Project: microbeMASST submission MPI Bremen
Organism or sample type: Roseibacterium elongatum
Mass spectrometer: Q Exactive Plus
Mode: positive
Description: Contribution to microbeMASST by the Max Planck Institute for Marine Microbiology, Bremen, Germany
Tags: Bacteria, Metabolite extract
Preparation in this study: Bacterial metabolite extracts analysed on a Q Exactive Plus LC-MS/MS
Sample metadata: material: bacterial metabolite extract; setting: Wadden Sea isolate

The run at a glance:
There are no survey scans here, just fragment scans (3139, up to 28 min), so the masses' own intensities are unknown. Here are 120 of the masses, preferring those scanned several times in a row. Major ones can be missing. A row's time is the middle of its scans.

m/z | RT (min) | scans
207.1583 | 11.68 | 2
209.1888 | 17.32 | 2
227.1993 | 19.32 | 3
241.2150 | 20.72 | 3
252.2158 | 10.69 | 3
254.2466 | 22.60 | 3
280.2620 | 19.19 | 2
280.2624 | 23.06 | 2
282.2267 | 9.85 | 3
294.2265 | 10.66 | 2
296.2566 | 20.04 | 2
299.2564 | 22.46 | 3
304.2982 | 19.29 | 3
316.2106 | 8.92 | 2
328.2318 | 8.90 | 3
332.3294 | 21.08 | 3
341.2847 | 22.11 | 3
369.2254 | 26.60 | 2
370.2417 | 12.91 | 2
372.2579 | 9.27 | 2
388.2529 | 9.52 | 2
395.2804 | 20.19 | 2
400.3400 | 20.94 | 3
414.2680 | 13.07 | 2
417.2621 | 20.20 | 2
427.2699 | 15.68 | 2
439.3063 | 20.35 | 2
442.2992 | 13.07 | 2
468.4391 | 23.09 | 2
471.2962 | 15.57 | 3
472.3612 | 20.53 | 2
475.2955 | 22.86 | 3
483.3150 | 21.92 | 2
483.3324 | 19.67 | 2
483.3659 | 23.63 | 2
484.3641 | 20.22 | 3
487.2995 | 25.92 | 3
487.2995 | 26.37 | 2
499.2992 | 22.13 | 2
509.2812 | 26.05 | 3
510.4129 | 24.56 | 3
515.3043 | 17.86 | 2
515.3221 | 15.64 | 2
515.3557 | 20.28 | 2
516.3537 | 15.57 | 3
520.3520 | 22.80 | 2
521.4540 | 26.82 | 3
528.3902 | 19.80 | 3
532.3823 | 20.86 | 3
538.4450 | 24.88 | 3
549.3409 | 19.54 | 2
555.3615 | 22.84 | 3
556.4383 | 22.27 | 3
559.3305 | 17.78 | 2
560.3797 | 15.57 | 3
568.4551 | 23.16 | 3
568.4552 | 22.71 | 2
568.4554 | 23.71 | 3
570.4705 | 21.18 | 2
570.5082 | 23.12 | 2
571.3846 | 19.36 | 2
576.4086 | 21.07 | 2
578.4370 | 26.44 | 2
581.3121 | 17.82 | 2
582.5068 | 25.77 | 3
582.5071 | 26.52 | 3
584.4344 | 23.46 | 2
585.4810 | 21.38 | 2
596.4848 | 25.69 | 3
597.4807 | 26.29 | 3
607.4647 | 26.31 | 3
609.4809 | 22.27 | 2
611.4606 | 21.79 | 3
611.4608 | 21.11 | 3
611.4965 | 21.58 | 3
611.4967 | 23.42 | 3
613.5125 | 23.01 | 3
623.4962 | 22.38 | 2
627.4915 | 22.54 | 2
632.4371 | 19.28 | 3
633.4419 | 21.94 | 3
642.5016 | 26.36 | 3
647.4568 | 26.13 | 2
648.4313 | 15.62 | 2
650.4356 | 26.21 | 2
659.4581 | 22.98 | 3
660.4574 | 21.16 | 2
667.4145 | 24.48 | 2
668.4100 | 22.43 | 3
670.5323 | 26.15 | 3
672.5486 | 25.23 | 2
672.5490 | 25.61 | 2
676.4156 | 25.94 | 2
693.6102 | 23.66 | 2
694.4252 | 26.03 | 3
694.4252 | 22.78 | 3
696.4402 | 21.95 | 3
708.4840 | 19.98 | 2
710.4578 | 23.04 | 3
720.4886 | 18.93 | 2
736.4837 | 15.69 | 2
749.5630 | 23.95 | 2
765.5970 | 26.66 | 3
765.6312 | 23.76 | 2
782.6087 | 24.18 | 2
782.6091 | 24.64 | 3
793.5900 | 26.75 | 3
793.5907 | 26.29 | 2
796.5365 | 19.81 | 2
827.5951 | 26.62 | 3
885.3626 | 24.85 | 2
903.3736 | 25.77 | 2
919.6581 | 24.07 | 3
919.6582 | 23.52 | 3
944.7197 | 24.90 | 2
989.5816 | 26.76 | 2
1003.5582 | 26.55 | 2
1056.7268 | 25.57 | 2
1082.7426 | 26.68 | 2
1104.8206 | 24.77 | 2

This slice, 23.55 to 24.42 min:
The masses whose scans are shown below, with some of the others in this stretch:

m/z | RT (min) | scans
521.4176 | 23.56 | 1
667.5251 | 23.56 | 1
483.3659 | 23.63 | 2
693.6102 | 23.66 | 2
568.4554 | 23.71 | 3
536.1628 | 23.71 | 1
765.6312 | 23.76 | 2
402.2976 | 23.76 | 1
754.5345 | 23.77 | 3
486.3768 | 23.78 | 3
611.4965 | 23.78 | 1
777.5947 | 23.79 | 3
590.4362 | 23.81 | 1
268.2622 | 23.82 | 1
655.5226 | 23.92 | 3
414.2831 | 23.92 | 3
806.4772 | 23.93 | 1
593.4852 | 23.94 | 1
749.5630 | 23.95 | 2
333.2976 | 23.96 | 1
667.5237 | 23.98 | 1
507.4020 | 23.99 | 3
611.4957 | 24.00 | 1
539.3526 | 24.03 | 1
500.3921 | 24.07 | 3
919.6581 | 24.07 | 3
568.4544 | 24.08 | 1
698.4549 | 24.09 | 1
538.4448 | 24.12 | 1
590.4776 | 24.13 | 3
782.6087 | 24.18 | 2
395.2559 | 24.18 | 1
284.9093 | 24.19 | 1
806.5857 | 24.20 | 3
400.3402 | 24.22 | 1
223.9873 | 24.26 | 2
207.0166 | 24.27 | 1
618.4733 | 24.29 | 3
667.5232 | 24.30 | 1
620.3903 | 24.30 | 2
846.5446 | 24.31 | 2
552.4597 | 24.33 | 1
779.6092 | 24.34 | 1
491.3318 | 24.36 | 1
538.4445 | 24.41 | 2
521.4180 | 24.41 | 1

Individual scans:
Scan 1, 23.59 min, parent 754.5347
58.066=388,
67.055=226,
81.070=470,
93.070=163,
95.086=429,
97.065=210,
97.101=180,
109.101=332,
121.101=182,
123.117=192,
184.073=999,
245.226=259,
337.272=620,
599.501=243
[M+H]+ of PC 34:4, C42H76NO8P (rule-based lipid annotation).
Peaks: 599.501 C39H67O4+; 337.272 C21H37O3+; 245.226 C18H29+; 184.073 C5H15NO4P+; 121.101 C9H13+; 109.101 C8H13+; 97.101 C7H13+; 97.065 C6H9O+; 95.086 C7H11+; 93.070 C7H9+; 81.070 C6H9+; 67.055 C5H7+; 58.066 C3H8N+

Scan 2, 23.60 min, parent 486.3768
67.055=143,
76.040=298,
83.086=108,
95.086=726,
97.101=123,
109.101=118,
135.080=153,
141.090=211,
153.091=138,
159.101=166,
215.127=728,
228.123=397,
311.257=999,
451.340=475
Composition C27H52NO6+; not identified further. Likely class: Glycerolipids.
Peaks: 451.340 C27H47O5+ (H2O + NH3 lost); 311.257 C19H35O3+; 228.123 C11H18NO4+; 215.127 C11H19O4+; 159.101 C8H15O3+; 153.091 C9H13O2+; 141.090 C8H13O2+; 135.080 C9H11O+; 109.101 C8H13+; 97.101 C7H13+; 95.086 C7H11+; 83.086 C6H11+; 67.055 C5H7+

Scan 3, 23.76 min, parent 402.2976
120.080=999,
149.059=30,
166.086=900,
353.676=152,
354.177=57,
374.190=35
Tentatively the lipid FA 16:1 amide of phenylalanine (C25H39NO3, [M+H]+).
Peaks: 166.086 C9H12NO2+; 120.080 C8H10N+

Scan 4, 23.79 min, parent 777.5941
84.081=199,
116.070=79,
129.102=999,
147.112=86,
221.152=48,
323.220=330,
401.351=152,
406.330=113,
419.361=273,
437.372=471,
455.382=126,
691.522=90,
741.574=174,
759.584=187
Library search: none. No confident formula. Low-mass fragments fit 147.112 C6H15N2O2+, 129.102 C6H13N2O+, 116.070 C5H10NO2+, 84.081 C5H10N+. Commonly read as 84.081 (lysine or pipecolate immonium), though other structures fit.

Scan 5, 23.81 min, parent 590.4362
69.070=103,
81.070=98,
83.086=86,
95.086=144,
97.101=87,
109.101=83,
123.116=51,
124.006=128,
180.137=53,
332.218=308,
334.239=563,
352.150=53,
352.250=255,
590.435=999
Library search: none. No confident formula. Low-mass fragments fit 109.101 C8H13+, 97.101 C7H13+, 95.086 C7H11+, 83.086 C6H11+, 81.070 C6H9+, 69.070 C5H9+.

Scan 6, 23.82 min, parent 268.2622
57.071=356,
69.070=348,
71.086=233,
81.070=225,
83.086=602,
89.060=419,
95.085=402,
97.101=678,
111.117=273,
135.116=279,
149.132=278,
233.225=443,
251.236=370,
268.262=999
Composition C17H34NO+; not identified further.
Peaks: 268.262 precursor; 251.236 C17H31O+ (NH3 lost); 135.116 C10H15+; 111.117 C8H15+; 97.101 C7H13+; 95.085 C7H11+; 83.086 C6H11+; 81.070 C6H9+; 71.086 C5H11+; 69.070 C5H9+; 57.071 C4H9+

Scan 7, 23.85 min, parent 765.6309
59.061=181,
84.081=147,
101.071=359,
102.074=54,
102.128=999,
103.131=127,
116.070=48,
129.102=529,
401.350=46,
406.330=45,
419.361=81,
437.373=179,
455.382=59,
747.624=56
Tentatively CCCCCCCCCCC=CCCCCCCCCCCCCCC(=O)OC(CCCCCC)CCCCCCC(=O)NCC(=O)NC(CO)C(=O)O or a related isomer (C45H84N2O7, [M+H]+).
Peaks: 747.624 C45H83N2O6+ (H2O lost); 437.373 C26H49N2O3+; 419.361 C26H47N2O2+; 406.330 C25H44NO3+; 129.102 C6H13N2O+; 116.070 C5H10NO2+; 102.128 C6H16N+; 101.071 C4H9N2O+; 84.081 C5H10N+; 59.061 C2H7N2+

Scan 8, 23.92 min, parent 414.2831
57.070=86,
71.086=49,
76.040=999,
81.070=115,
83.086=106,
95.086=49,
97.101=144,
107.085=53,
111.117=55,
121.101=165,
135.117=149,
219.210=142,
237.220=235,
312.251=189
Ion C22H40NO6+, likely [M+H]+ of C22H39NO6; structure open.
Peaks: 237.220 C16H29O+; 219.210 C16H27+; 135.117 C10H15+; 121.101 C9H13+; 111.117 C8H15+; 107.085 C8H11+; 97.101 C7H13+; 95.086 C7H11+; 83.086 C6H11+; 81.070 C6H9+; 76.040 C2H6NO2+; 71.086 C5H11+; 57.070 C4H9+

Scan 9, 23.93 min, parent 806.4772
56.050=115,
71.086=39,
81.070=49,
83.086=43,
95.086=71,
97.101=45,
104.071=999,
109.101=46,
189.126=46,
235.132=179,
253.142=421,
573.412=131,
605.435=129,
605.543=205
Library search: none. No confident formula. Low-mass fragments fit 104.071 C4H10NO2+, 95.086 C7H11+, 56.050 C3H6N+.

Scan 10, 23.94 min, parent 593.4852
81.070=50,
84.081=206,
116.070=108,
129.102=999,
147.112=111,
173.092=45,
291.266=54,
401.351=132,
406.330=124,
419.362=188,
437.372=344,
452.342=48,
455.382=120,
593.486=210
Best ion formula, uncertain: C35H65N2O5+. Another ion of the same compound would help confirm this.
Peaks: 593.486 precursor; 455.382 C26H51N2O4+; 437.372 C26H49N2O3+; 419.362 C26H47N2O2+; 406.330 C25H44NO3+; 401.351 C26H45N2O+; 173.092 C7H13N2O3+; 147.112 C6H15N2O2+; 129.102 C6H13N2O+; 116.070 C5H10NO2+; 84.081 C5H10N+; 81.070 C6H9+

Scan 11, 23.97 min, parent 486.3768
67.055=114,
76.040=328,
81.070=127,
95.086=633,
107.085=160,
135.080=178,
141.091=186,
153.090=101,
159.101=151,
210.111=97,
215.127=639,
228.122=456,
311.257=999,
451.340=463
Composition C27H52NO6+; not identified further.
Peaks: 451.340 C27H47O5+ (H2O + NH3 lost); 311.257 C19H35O3+; 228.122 C11H18NO4+; 215.127 C11H19O4+; 210.111 C11H16NO3+; 159.101 C8H15O3+; 153.090 C9H13O2+; 141.091 C8H13O2+; 135.080 C9H11O+; 107.085 C8H11+; 95.086 C7H11+; 81.070 C6H9+; 67.055 C5H7+

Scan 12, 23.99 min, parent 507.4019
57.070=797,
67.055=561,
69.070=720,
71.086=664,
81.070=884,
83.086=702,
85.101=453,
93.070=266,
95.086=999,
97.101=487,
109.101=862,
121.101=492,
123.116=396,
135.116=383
Best ion formula, uncertain: C31H55O5+.
Peaks: 135.116 C10H15+; 121.101 C9H13+; 109.101 C8H13+; 97.101 C7H13+; 95.086 C7H11+; 93.070 C7H9+; 85.101 C6H13+; 83.086 C6H11+; 81.070 C6H9+; 71.086 C5H11+; 69.070 C5H9+; 67.055 C5H7+; 57.070 C4H9+

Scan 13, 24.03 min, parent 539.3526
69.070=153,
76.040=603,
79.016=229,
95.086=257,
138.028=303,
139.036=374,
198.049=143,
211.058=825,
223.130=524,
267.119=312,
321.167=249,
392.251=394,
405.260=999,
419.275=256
Best ion formula, uncertain: C28H52NaO8+. Another ion of the same compound would help confirm this.
Peaks: 419.275 C23H40NaO5+; 405.260 C22H38NaO5+; 321.167 C16H26NaO5+; 267.119 C12H20NaO5+; 223.130 C11H20NaO3+; 211.058 C8H12NaO5+; 139.036 C5H8NaO3+; 95.086 C7H11+; 79.016 C3H4NaO+; 69.070 C5H9+

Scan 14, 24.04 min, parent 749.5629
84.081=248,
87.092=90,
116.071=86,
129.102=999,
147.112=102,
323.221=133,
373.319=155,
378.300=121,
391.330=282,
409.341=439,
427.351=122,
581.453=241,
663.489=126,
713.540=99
Formula C43H76N2O8 ([M+H]+), rings plus double bonds: 7. No structure assigned.
Peaks: 581.453 C33H61N2O6+; 427.351 C24H47N2O4+; 409.341 C24H45N2O3+; 391.330 C24H43N2O2+; 378.300 C23H40NO3+; 323.221 C19H31O4+; 147.112 C6H15N2O2+; 129.102 C6H13N2O+; 116.071 C5H10NO2+; 87.092 C4H11N2+; 84.081 C5H10N+

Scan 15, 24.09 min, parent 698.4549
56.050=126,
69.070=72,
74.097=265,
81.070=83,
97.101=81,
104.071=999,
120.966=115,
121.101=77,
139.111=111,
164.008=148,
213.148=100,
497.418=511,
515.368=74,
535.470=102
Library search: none. Tentative formulas, best first: C36H64N3O10+, score 0.35. Low-mass fragments fit 121.101 C9H13+, 104.071 C4H10NO2+, 97.101 C7H13+, 81.070 C6H9+, 74.097 C4H12N+, 69.070 C5H9+.

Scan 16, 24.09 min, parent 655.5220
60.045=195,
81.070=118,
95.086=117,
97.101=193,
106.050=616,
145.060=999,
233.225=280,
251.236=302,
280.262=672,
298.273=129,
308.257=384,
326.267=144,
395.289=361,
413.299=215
Ion C37H71N2O7+, likely [M+H]+ of C37H70N2O7; structure open.
Peaks: 413.299 C22H41N2O5+; 395.289 C22H39N2O4+; 326.267 C19H36NO3+; 308.257 C19H34NO2+; 298.273 C18H36NO2+; 280.262 C18H34NO+; 251.236 C17H31O+; 233.225 C17H29+; 145.060 C5H9N2O3+; 106.050 C3H8NO3+; 97.101 C7H13+; 95.086 C7H11+; 81.070 C6H9+; 60.045 C2H6NO+

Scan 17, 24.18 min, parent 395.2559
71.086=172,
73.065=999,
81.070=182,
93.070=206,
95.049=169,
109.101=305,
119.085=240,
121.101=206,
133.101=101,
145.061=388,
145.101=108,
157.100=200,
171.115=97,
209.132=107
Best ion formula, uncertain: C26H35O3+.
Peaks: 209.132 C16H17+; 157.100 C12H13+; 145.101 C11H13+; 133.101 C10H13+; 121.101 C9H13+; 119.085 C9H11+; 109.101 C8H13+; 95.049 C6H7O+; 93.070 C7H9+; 81.070 C6H9+; 73.065 C4H9O+; 71.086 C5H11+

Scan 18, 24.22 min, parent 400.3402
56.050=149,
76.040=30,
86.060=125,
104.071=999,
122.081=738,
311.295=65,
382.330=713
Composition C23H46NO4+; not identified further.
Peaks: 382.330 C23H44NO3+ (H2O lost); 311.295 C20H39O2+ (C3H7NO2 lost); 122.081 C4H12NO3+; 104.071 C4H10NO2+; 86.060 C4H8NO+; 56.050 C3H6N+

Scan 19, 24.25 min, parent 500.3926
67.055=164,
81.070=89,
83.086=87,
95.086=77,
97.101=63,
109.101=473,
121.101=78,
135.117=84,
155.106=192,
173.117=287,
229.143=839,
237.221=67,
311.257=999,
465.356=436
Ion C28H54NO6+, likely [M+NH4]+ of C28H50O6; structure open.
Peaks: 465.356 C28H49O5+ (H2O + NH3 lost); 311.257 C19H35O3+; 237.221 C16H29O+; 229.143 C12H21O4+; 173.117 C9H17O3+; 155.106 C9H15O2+; 135.117 C10H15+; 121.101 C9H13+; 109.101 C8H13+; 97.101 C7H13+; 95.086 C7H11+; 83.086 C6H11+; 81.070 C6H9+; 67.055 C5H7+

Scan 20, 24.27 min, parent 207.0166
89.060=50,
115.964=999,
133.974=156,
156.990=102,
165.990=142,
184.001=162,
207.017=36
Reads as inorganic or metal-containing ion.

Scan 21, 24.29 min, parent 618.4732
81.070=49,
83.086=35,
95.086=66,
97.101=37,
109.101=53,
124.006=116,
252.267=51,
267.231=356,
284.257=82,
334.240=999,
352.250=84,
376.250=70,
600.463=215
Ion C34H68NO6S+, likely [M+H]+ of C34H67NO6S; structure open.
Possible structures for C34H67NO6S [M+H]+ (probability): CC(C)CCCCCCCCCCCC(=O)CC(=O)NC(CS(=O)(=O)O)C(O)CCCCCCCCCCCC(C)C (in silico) 0.10; none of these 0.90
Peaks: 600.463 C34H66NO5S+ (H2O lost); 376.250 C19H38NO4S+; 352.250 C17H38NO4S+; 334.240 C17H36NO3S+; 284.257 C17H34NO2+; 267.231 C17H31O2+; 252.267 C17H34N+; 124.006 C2H6NO3S+; 109.101 C8H13+; 95.086 C7H11+; 81.070 C6H9+

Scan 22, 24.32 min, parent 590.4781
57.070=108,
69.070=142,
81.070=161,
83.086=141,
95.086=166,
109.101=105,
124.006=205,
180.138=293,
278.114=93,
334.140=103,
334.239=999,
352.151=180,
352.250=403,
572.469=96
Ion C33H68NO5S+, likely [M+H]+ of C33H67NO5S; structure open.
Possible structures for C33H67NO5S [M+H]+ (probability): 2-(hexadecanoylamino)-3-hydroxyheptadecane-1-sulfonic acid, CCCCCCCCCCCCCCCC(=O)NC(CS(=O)(=O)O)C(O)CCCCCCCCCCCCCC 0.13; CC(C)CCCCCCCCCCCCC(=O)NC(CS(=O)(=O)O)C(O)CCCCCCCCCCCC(C)C (in silico) 0.03; none of these 0.84
Peaks: 572.469 C33H66NO4S+ (H2O lost); 352.250 C17H38NO4S+; 334.239 C17H36NO3S+; 180.138 C11H18NO+; 124.006 C2H6NO3S+; 109.101 C8H13+; 95.086 C7H11+; 83.086 C6H11+; 81.070 C6H9+; 69.070 C5H9+; 57.070 C4H9+

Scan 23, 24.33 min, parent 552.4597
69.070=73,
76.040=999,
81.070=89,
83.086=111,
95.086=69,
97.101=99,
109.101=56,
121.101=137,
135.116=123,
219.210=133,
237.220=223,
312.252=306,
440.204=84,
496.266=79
Composition C33H62NO5+; not identified further.
Peaks: 312.252 C18H34NO3+; 237.220 C16H29O+; 219.210 C16H27+; 135.116 C10H15+; 121.101 C9H13+; 109.101 C8H13+; 97.101 C7H13+; 95.086 C7H11+; 83.086 C6H11+; 81.070 C6H9+; 76.040 C2H6NO2+; 69.070 C5H9+

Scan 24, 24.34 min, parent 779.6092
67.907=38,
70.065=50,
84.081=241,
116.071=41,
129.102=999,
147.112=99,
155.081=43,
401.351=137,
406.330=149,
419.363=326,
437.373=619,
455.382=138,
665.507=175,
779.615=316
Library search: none. No confident formula. Low-mass fragments fit 147.112 C6H15N2O2+, 129.102 C6H13N2O+, 84.081 C5H10N+. Commonly read as 84.081 (lysine or pipecolate immonium), though other structures fit.

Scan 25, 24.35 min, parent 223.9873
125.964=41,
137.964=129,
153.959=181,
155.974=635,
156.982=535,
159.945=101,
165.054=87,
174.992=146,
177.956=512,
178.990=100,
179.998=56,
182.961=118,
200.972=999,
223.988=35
Reads as inorganic or metal-containing ion.

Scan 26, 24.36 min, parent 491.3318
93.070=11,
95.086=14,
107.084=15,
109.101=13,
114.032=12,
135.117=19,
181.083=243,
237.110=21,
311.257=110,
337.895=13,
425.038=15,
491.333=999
Best ion formula, uncertain: C27H48NaO6+.
Peaks: 491.333 precursor; 237.110 C11H18NaO4+; 181.083 C8H14NaO3+; 135.117 C10H15+; 109.101 C8H13+; 107.084 C8H11+; 95.086 C7H11+; 93.070 C7H9+

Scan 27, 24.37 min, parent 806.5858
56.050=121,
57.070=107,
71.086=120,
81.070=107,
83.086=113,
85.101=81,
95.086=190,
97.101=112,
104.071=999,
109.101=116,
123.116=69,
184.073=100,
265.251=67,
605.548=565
Tentatively the lipid PS 37:0 (C43H84NO10P, [M+H]+).
Peaks: 605.548 C39H73O4+; 265.251 C18H33O+; 184.073 C5H15NO4P+; 109.101 C8H13+; 104.071 C4H10NO2+; 97.101 C7H13+; 95.086 C7H11+; 85.101 C6H13+; 83.086 C6H11+; 81.070 C6H9+; 71.086 C5H11+; 57.070 C4H9+; 56.050 C3H6N+

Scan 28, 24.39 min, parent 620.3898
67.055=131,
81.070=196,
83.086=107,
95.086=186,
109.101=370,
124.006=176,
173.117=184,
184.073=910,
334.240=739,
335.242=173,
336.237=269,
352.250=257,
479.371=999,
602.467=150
Best ion formula, uncertain: C31H59NO9P+.
Peaks: 479.371 C29H51O5+; 336.237 C16H34NO6+; 184.073 C5H15NO4P+; 173.117 C9H17O3+; 109.101 C8H13+; 95.086 C7H11+; 83.086 C6H11+; 81.070 C6H9+; 67.055 C5H7+

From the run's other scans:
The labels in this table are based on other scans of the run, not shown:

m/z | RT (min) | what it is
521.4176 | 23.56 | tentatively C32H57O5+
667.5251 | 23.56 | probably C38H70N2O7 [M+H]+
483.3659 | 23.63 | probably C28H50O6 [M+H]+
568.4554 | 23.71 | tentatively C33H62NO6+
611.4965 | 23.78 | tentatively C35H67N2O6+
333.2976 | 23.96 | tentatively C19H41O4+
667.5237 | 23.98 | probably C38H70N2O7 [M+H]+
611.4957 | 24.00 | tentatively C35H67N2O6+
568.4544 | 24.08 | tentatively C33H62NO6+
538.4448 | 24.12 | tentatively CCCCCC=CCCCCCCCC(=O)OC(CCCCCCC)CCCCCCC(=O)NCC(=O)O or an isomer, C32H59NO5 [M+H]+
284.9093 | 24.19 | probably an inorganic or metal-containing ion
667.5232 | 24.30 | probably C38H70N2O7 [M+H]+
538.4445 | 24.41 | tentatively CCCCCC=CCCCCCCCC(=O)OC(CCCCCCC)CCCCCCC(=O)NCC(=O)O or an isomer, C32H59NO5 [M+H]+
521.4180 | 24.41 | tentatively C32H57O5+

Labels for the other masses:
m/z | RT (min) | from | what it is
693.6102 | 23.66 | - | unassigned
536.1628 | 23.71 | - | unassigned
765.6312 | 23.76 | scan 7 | tentatively CCCCCCCCCCC=CCCCCCCCCCCCCCC(=O)OC(CCCCCC)CCCCCCC(=O)NCC(=O)NC(CO)C(=O)O or an isomer, C45H84N2O7 [M+H]+
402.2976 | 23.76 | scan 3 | tentatively FA 16:1 amide of phenylalanine, C25H39NO3 [M+H]+
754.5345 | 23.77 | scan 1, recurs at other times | PC 34:4, C42H76NO8P [M+H]+ (perhaps background, or a peak's tail)
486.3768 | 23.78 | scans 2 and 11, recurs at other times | C27H52NO6+ (perhaps background, or a peak's tail)
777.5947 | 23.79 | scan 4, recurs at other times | unassigned (perhaps background, or a peak's tail)
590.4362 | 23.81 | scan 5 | unassigned
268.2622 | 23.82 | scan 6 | C17H34NO+
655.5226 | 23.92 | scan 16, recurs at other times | probably C37H70N2O7 [M+H]+ (perhaps background, or a peak's tail)
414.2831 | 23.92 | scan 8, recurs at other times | probably C22H39NO6 [M+H]+ (perhaps background, or a peak's tail)
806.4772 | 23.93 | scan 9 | unassigned
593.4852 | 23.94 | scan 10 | tentatively C35H65N2O5+
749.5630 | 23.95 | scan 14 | probably C43H76N2O8 [M+H]+
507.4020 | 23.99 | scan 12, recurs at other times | tentatively C31H55O5+ (perhaps background, or a peak's tail)
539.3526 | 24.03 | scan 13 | tentatively C28H52NaO8+
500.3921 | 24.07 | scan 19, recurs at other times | probably C28H50O6 [M+NH4]+ (perhaps background, or a peak's tail)
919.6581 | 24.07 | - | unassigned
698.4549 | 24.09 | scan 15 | unassigned
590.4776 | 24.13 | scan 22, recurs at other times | probably C33H67NO5S [M+H]+ (perhaps background, or a peak's tail)
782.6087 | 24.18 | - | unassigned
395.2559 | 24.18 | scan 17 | tentatively C26H35O3+
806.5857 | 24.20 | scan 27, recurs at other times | tentatively PS 37:0, C43H84NO10P [M+H]+ (perhaps background, or a peak's tail)
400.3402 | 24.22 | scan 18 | C23H46NO4+
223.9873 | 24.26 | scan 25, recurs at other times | probably an inorganic or metal-containing ion (perhaps background, or a peak's tail)
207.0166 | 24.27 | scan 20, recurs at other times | probably an inorganic or metal-containing ion (perhaps background, or a peak's tail)
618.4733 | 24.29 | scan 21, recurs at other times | probably C34H67NO6S [M+H]+ (perhaps background, or a peak's tail)
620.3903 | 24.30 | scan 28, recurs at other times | tentatively C31H59NO9P+ (perhaps background, or a peak's tail)
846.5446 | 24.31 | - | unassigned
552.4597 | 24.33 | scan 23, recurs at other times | C33H62NO5+ (perhaps background, or a peak's tail)
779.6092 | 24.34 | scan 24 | unassigned
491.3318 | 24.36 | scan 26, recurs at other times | tentatively C27H48NaO6+ (perhaps background, or a peak's tail)